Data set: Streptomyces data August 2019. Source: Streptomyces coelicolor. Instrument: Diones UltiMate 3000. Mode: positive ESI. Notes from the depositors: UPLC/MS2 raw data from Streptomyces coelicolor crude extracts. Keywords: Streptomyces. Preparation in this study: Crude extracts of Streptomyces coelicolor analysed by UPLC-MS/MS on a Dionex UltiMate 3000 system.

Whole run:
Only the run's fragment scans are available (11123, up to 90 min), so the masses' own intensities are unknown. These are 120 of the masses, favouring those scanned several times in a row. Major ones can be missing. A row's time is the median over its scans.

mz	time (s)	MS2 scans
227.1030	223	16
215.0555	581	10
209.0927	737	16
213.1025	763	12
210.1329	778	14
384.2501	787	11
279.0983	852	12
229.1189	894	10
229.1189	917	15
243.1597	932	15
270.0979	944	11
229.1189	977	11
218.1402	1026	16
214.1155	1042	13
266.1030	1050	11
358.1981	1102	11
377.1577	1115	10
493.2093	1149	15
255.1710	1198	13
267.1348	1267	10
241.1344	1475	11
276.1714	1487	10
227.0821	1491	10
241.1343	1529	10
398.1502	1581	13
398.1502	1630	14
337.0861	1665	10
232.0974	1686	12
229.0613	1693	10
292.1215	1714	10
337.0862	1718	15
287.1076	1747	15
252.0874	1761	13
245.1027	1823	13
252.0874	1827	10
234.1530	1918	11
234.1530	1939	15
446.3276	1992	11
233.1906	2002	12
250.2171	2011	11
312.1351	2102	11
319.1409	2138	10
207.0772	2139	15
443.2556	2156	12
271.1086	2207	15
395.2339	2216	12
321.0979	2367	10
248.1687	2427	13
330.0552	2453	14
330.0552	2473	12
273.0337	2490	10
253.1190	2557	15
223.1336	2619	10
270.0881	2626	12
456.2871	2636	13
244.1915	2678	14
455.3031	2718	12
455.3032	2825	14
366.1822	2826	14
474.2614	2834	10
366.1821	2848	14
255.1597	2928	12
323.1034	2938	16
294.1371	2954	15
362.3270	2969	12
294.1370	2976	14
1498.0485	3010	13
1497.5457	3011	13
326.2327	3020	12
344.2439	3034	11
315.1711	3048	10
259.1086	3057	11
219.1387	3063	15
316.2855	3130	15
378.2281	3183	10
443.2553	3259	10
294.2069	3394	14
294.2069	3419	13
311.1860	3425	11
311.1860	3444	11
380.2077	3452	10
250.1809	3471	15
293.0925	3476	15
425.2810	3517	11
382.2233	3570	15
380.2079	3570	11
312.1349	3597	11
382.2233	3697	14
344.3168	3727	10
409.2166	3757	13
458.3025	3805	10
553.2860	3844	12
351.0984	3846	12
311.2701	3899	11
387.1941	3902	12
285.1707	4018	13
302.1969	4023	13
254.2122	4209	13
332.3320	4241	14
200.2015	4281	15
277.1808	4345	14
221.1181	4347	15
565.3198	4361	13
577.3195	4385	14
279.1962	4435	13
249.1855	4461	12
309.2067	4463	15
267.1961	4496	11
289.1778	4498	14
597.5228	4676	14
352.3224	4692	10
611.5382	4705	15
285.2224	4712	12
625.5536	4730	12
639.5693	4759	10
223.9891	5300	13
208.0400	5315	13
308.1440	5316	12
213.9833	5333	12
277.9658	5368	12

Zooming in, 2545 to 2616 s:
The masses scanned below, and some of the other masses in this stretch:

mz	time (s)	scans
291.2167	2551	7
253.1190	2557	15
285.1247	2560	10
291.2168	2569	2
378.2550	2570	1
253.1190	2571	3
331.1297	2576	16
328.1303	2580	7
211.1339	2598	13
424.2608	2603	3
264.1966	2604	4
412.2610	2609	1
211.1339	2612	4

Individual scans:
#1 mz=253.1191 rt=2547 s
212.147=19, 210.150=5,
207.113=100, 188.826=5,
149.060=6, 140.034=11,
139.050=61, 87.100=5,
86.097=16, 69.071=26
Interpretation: Ion C12H17N2O4+, likely [M+H]+ of C12H16N2O4; structure open. Class: Carboxylic acids and derivatives.
Structure candidates for C12H16N2O4 [M+H]+, most likely first:
- CCC(C)C(NC(=O)c1ncccc1O)C(=O)O 0.44
- CCC(C)C(NC(=O)c1ccc[nH]c1=O)C(=O)O 0.04
- something else 0.52
Peaks:
- 69.071: C5H9+
- 86.097: C5H12N+
- 139.050: C6H7N2O2+
- 140.034: C6H6NO3+
- 149.060: C9H9O2+
- 207.113: C11H15N2O2+ (loss of CH2O2)

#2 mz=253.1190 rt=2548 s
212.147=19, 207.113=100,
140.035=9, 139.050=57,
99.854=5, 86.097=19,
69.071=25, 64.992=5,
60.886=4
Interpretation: Ion C12H17N2O4+, likely [M+H]+ of C12H16N2O4; structure open. Class: Carboxylic acids and derivatives.
Structure candidates for C12H16N2O4 [M+H]+, most likely first:
- CCC(C)C(NC(=O)c1ncccc1O)C(=O)O 0.44
- CCC(C)C(NC(=O)c1ccc[nH]c1=O)C(=O)O 0.04
- something else 0.52
Peaks:
- 69.071: C5H9+
- 86.097: C5H12N+
- 139.050: C6H7N2O2+
- 140.035: C6H6NO3+
- 207.113: C11H15N2O2+ (loss of CH2O2)

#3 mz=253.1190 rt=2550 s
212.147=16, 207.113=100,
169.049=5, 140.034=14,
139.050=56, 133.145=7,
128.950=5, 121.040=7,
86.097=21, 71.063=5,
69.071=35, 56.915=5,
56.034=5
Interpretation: Ion C12H17N2O4+, likely [M+H]+ of C12H16N2O4; structure open. Class: Carboxylic acids and derivatives.
Structure candidates for C12H16N2O4 [M+H]+, most likely first:
- CCC(C)C(NC(=O)c1ncccc1O)C(=O)O 0.44
- CCC(C)C(NC(=O)c1ccc[nH]c1=O)C(=O)O 0.04
- something else 0.52
Peaks:
- 69.071: C5H9+
- 86.097: C5H12N+
- 121.040: C6H5N2O+
- 139.050: C6H7N2O2+
- 140.034: C6H6NO3+
- 169.049: C8H9O4+ (loss of C4H8N2)
- 207.113: C11H15N2O2+ (loss of CH2O2)

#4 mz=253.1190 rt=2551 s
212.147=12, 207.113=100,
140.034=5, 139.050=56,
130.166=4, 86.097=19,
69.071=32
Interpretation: Ion C12H17N2O4+, likely [M+H]+ of C12H16N2O4; structure open. Class: Carboxylic acids and derivatives.
Structure candidates for C12H16N2O4 [M+H]+, most likely first:
- CCC(C)C(NC(=O)c1ncccc1O)C(=O)O 0.44
- CCC(C)C(NC(=O)c1ccc[nH]c1=O)C(=O)O 0.04
- something else 0.52
Peaks:
- 69.071: C5H9+
- 86.097: C5H12N+
- 139.050: C6H7N2O2+
- 140.034: C6H6NO3+
- 207.113: C11H15N2O2+ (loss of CH2O2)

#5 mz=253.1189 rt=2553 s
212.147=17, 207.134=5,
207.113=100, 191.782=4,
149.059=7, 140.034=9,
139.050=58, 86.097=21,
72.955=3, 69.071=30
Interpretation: Ion C12H17N2O4+, likely [M+H]+ of C12H16N2O4; structure open.
Structure candidates for C12H16N2O4 [M+H]+, most likely first:
- CCC(C)C(NC(=O)c1ncccc1O)C(=O)O 0.44
- CCC(C)C(NC(=O)c1ccc[nH]c1=O)C(=O)O 0.04
- something else 0.52
Peaks:
- 69.071: C5H9+
- 86.097: C5H12N+
- 139.050: C6H7N2O2+
- 140.034: C6H6NO3+
- 149.059: C9H9O2+
- 207.113: C11H15N2O2+ (loss of CH2O2)

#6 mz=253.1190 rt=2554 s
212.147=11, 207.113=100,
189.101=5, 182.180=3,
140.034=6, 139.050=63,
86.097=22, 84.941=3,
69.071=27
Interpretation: Ion C12H17N2O4+, likely [M+H]+ of C12H16N2O4; structure open. Class: Carboxylic acids and derivatives.
Structure candidates for C12H16N2O4 [M+H]+, most likely first:
- CCC(C)C(NC(=O)c1ncccc1O)C(=O)O 0.44
- CCC(C)C(NC(=O)c1ccc[nH]c1=O)C(=O)O 0.04
- something else 0.52
Peaks:
- 69.071: C5H9+
- 86.097: C5H12N+
- 139.050: C6H7N2O2+
- 140.034: C6H6NO3+
- 207.113: C11H15N2O2+ (loss of CH2O2)

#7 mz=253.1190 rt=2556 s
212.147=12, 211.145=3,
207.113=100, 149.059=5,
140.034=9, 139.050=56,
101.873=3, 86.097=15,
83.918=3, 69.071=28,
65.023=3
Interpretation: Ion C12H17N2O4+, likely [M+H]+ of C12H16N2O4; structure open.
Structure candidates for C12H16N2O4 [M+H]+, most likely first:
- CCC(C)C(NC(=O)c1ncccc1O)C(=O)O 0.44
- CCC(C)C(NC(=O)c1ccc[nH]c1=O)C(=O)O 0.04
- something else 0.52
Peaks:
- 69.071: C5H9+
- 86.097: C5H12N+
- 139.050: C6H7N2O2+
- 140.034: C6H6NO3+
- 149.059: C9H9O2+
- 207.113: C11H15N2O2+ (loss of CH2O2)

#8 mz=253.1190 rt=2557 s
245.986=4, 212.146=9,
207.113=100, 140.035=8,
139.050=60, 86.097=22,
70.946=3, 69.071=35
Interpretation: Ion C12H17N2O4+, likely [M+H]+ of C12H16N2O4; structure open. Class: Carboxylic acids and derivatives.
Structure candidates for C12H16N2O4 [M+H]+, most likely first:
- CCC(C)C(NC(=O)c1ncccc1O)C(=O)O 0.44
- CCC(C)C(NC(=O)c1ccc[nH]c1=O)C(=O)O 0.04
- something else 0.52
Peaks:
- 69.071: C5H9+
- 86.097: C5H12N+
- 139.050: C6H7N2O2+
- 140.035: C6H6NO3+
- 207.113: C11H15N2O2+ (loss of CH2O2)

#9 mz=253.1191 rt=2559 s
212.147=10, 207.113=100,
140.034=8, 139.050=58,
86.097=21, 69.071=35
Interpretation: Ion C12H17N2O4+, likely [M+H]+ of C12H16N2O4; structure open. Class: Carboxylic acids and derivatives.
Structure candidates for C12H16N2O4 [M+H]+, most likely first:
- CCC(C)C(NC(=O)c1ncccc1O)C(=O)O 0.44
- CCC(C)C(NC(=O)c1ccc[nH]c1=O)C(=O)O 0.04
- something else 0.52
Peaks:
- 69.071: C5H9+
- 86.097: C5H12N+
- 139.050: C6H7N2O2+
- 140.034: C6H6NO3+
- 207.113: C11H15N2O2+ (loss of CH2O2)

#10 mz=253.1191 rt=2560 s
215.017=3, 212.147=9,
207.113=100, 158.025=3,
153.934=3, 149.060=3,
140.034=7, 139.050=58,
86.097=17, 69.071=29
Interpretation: Ion C12H17N2O4+, likely [M+H]+ of C12H16N2O4; structure open. Class: Carboxylic acids and derivatives.
Structure candidates for C12H16N2O4 [M+H]+, most likely first:
- CCC(C)C(NC(=O)c1ncccc1O)C(=O)O 0.44
- CCC(C)C(NC(=O)c1ccc[nH]c1=O)C(=O)O 0.04
- something else 0.52
Peaks:
- 69.071: C5H9+
- 86.097: C5H12N+
- 139.050: C6H7N2O2+
- 140.034: C6H6NO3+
- 207.113: C11H15N2O2+ (loss of CH2O2)

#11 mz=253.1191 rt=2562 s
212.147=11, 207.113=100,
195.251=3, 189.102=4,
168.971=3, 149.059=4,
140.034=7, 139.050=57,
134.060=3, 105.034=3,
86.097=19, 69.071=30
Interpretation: Ion C12H17N2O4+, likely [M+H]+ of C12H16N2O4; structure open. Class: Carboxylic acids and derivatives.
Structure candidates for C12H16N2O4 [M+H]+, most likely first:
- CCC(C)C(NC(=O)c1ncccc1O)C(=O)O 0.44
- CCC(C)C(NC(=O)c1ccc[nH]c1=O)C(=O)O 0.04
- something else 0.52
Peaks:
- 69.071: C5H9+
- 86.097: C5H12N+
- 139.050: C6H7N2O2+
- 140.034: C6H6NO3+
- 207.113: C11H15N2O2+ (loss of CH2O2)

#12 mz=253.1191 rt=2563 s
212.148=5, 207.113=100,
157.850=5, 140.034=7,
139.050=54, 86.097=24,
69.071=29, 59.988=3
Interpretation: Ion C12H17N2O4+, likely [M+H]+ of C12H16N2O4; structure open. Class: Carboxylic acids and derivatives.
Structure candidates for C12H16N2O4 [M+H]+, most likely first:
- CCC(C)C(NC(=O)c1ncccc1O)C(=O)O 0.44
- CCC(C)C(NC(=O)c1ccc[nH]c1=O)C(=O)O 0.04
- something else 0.52
Peaks:
- 69.071: C5H9+
- 86.097: C5H12N+
- 139.050: C6H7N2O2+
- 140.034: C6H6NO3+
- 207.113: C11H15N2O2+ (loss of CH2O2)

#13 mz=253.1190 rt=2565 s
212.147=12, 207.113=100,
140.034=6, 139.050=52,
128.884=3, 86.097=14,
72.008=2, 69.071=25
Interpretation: Ion C12H17N2O4+, likely [M+H]+ of C12H16N2O4; structure open. Class: Carboxylic acids and derivatives.
Structure candidates for C12H16N2O4 [M+H]+, most likely first:
- CCC(C)C(NC(=O)c1ncccc1O)C(=O)O 0.44
- CCC(C)C(NC(=O)c1ccc[nH]c1=O)C(=O)O 0.04
- something else 0.52
Peaks:
- 69.071: C5H9+
- 86.097: C5H12N+
- 139.050: C6H7N2O2+
- 140.034: C6H6NO3+
- 207.113: C11H15N2O2+ (loss of CH2O2)

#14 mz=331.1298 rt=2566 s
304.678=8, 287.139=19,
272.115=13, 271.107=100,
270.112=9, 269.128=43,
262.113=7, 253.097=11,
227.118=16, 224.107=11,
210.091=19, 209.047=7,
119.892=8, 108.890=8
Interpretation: Ion C17H19N2O5+, likely [M+H]+ of C17H18N2O5; structure open.
Peaks:
- 210.091: C14H12NO+
- 224.107: C15H14NO+
- 227.118: C14H15N2O+
- 253.097: C15H13N2O2+ (loss of C2H6O3)
- 269.128: C16H17N2O2+ (loss of CH2O3)
- 270.112: C16H16NO3+ (loss of CH3NO2)
- 271.107: C15H15N2O3+ (loss of C2H4O2)
- 272.115: C15H16N2O3+•
- 287.139: C16H19N2O3+ (loss of CO2)

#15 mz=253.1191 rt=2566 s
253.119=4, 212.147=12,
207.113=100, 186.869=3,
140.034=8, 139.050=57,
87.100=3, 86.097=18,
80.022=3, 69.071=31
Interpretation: Ion C12H17N2O4+, likely [M+H]+ of C12H16N2O4; structure open. Class: Carboxylic acids and derivatives.
Structure candidates for C12H16N2O4 [M+H]+, most likely first:
- CCC(C)C(NC(=O)c1ncccc1O)C(=O)O 0.44
- CCC(C)C(NC(=O)c1ccc[nH]c1=O)C(=O)O 0.04
- something else 0.52
Peaks:
- 69.071: C5H9+
- 86.097: C5H12N+
- 139.050: C6H7N2O2+
- 140.034: C6H6NO3+
- 207.113: C11H15N2O2+ (loss of CH2O2)
- 253.119: precursor

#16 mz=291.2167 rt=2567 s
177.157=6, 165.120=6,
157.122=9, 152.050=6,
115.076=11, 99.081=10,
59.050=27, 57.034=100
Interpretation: Fragments with one fitting formula: 157.122 C9H17O2+, 115.076 C6H11O2+, 99.081 C6H11O+.

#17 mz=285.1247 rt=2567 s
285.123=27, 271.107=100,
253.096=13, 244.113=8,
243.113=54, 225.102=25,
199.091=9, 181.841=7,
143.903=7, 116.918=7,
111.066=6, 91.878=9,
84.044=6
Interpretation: Losses from the precursor: C2H2O to 243.113. Formula candidates: C16H17N2O3+ 0.45.

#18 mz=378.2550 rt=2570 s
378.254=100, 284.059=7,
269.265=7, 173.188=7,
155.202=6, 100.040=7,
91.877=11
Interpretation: Tentative composition C24H32N3O+.

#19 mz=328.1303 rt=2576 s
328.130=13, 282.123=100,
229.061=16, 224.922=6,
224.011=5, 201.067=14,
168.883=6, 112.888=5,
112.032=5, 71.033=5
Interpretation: Ion C17H18N3O4+, likely [M+H]+ of C17H17N3O4; structure open.
Peaks:
- 201.067: C11H9N2O2+
- 229.061: C12H9N2O3+ (loss of C5H9NO)
- 282.123: C16H16N3O2+ (loss of CH2O2)
- 328.130: precursor

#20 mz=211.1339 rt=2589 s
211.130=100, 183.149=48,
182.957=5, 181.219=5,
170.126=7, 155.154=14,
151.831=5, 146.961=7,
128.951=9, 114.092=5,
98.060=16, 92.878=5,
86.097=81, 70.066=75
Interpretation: No confident match or formula.

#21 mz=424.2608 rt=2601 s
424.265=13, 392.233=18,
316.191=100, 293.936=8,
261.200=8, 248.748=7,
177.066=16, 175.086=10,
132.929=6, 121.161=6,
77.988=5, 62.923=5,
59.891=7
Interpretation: Ion formula C25H34N3O3+; adduct and structure open.
Peaks:
- 175.086: C10H11N2O+
- 177.066: C9H9N2O2+
- 316.191: C19H26NO3+
- 392.233: C24H30N3O2+ (loss of CH4O)
- 424.265: precursor

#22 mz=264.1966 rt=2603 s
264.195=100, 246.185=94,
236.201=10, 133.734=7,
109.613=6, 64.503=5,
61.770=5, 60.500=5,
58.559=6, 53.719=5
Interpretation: Ion C16H26NO2+, likely [M+H]+ of C16H25NO2; structure open.
Peaks:
- 236.201: C15H26NO+ (loss of CO)
- 246.185: C16H24NO+ (loss of H2O)
- 264.195: precursor

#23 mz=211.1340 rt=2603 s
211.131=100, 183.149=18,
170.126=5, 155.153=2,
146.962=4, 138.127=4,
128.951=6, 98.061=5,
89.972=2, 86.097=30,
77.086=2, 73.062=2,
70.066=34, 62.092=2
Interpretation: Fragments with one fitting formula: 86.097 C5H12N+.

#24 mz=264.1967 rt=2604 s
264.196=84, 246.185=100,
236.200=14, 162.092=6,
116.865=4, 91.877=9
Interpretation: Ion C16H26NO2+, likely [M+H]+ of C16H25NO2; structure open.
Structure candidates for C16H25NO2 [M+H]+, most likely first:
- Fawcettimine, CC1CC2CC(=O)C3CCCN4CCCC23C4(O)C1 0.37
- Lycodoline, CC1CC2CC(=O)C3CCCN4CCCC2(O)C34C1 0.10
- CC1CCC2(O)N3CCCC4C(=O)CC1C42CCC3 0.06
- Lycofoline, CC1CC23C4=CCCN2CCCC3C(O)CC4C1O 0.05
- something else 0.42
Peaks:
- 162.092: C10H12NO+
- 236.200: C15H26NO+ (loss of CO)
- 246.185: C16H24NO+ (loss of H2O)
- 264.196: precursor

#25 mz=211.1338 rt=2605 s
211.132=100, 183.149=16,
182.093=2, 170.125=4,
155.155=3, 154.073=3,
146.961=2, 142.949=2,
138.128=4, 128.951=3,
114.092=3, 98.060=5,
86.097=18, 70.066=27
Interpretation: Fragments with one fitting formula: 86.097 C5H12N+.

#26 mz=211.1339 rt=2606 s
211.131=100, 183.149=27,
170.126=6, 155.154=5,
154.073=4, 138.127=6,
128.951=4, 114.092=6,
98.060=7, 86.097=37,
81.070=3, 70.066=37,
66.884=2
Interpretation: Fragments with one fitting formula: 81.070 C6H9+.

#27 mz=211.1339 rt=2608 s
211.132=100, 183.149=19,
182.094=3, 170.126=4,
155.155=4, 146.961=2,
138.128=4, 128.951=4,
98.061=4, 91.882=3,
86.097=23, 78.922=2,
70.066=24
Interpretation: Unknown.

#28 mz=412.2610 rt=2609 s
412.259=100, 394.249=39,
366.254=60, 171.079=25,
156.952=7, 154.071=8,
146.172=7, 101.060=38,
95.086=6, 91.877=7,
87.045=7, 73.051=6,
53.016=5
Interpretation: Formula only (level 4): C24H33N3O3, [M+H]+.
Peaks:
- 87.045: C4H7O2+
- 95.086: C7H11+
- 101.060: C5H9O2+
- 171.079: C10H9N3+•
- 366.254: C23H32N3O+ (loss of CH2O2)
- 394.249: C24H32N3O2+ (loss of H2O)
- 412.259: precursor

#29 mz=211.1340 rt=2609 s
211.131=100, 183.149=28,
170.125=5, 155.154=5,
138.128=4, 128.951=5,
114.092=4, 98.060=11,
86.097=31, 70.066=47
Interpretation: Not annotated.

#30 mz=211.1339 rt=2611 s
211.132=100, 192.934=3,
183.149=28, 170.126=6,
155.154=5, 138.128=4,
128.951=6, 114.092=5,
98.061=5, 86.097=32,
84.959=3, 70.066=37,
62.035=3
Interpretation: Fragments with one fitting formula: 86.097 C5H12N+.

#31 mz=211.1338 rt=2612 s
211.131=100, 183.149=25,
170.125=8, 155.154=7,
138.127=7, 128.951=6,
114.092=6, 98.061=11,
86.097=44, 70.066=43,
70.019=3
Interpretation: No confident match or formula.

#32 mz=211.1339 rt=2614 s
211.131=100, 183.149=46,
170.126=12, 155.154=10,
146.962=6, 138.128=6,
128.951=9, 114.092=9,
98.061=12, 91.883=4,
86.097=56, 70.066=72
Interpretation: No annotation.

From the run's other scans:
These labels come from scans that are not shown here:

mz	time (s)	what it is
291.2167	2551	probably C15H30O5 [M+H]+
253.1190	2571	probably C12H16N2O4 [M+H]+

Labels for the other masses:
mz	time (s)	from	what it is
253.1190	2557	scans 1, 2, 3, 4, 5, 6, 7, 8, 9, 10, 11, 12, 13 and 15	probably C12H16N2O4 [M+H]+
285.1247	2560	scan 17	unlabelled
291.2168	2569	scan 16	unlabelled
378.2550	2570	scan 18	tentatively C24H32N3O+
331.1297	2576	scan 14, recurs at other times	probably C17H18N2O5 [M+H]+ (perhaps background, or a peak's tail)
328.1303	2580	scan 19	probably C17H17N3O4 [M+H]+
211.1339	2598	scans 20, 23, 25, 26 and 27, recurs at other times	unlabelled (perhaps background, or a peak's tail)
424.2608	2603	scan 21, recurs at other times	C25H34N3O3+ (perhaps background, or a peak's tail)
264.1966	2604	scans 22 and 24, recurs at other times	probably C16H25NO2 [M+H]+ (perhaps background, or a peak's tail)
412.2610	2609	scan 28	probably C24H33N3O3 [M+H]+
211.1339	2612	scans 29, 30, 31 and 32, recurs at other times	unlabelled (perhaps background, or a peak's tail)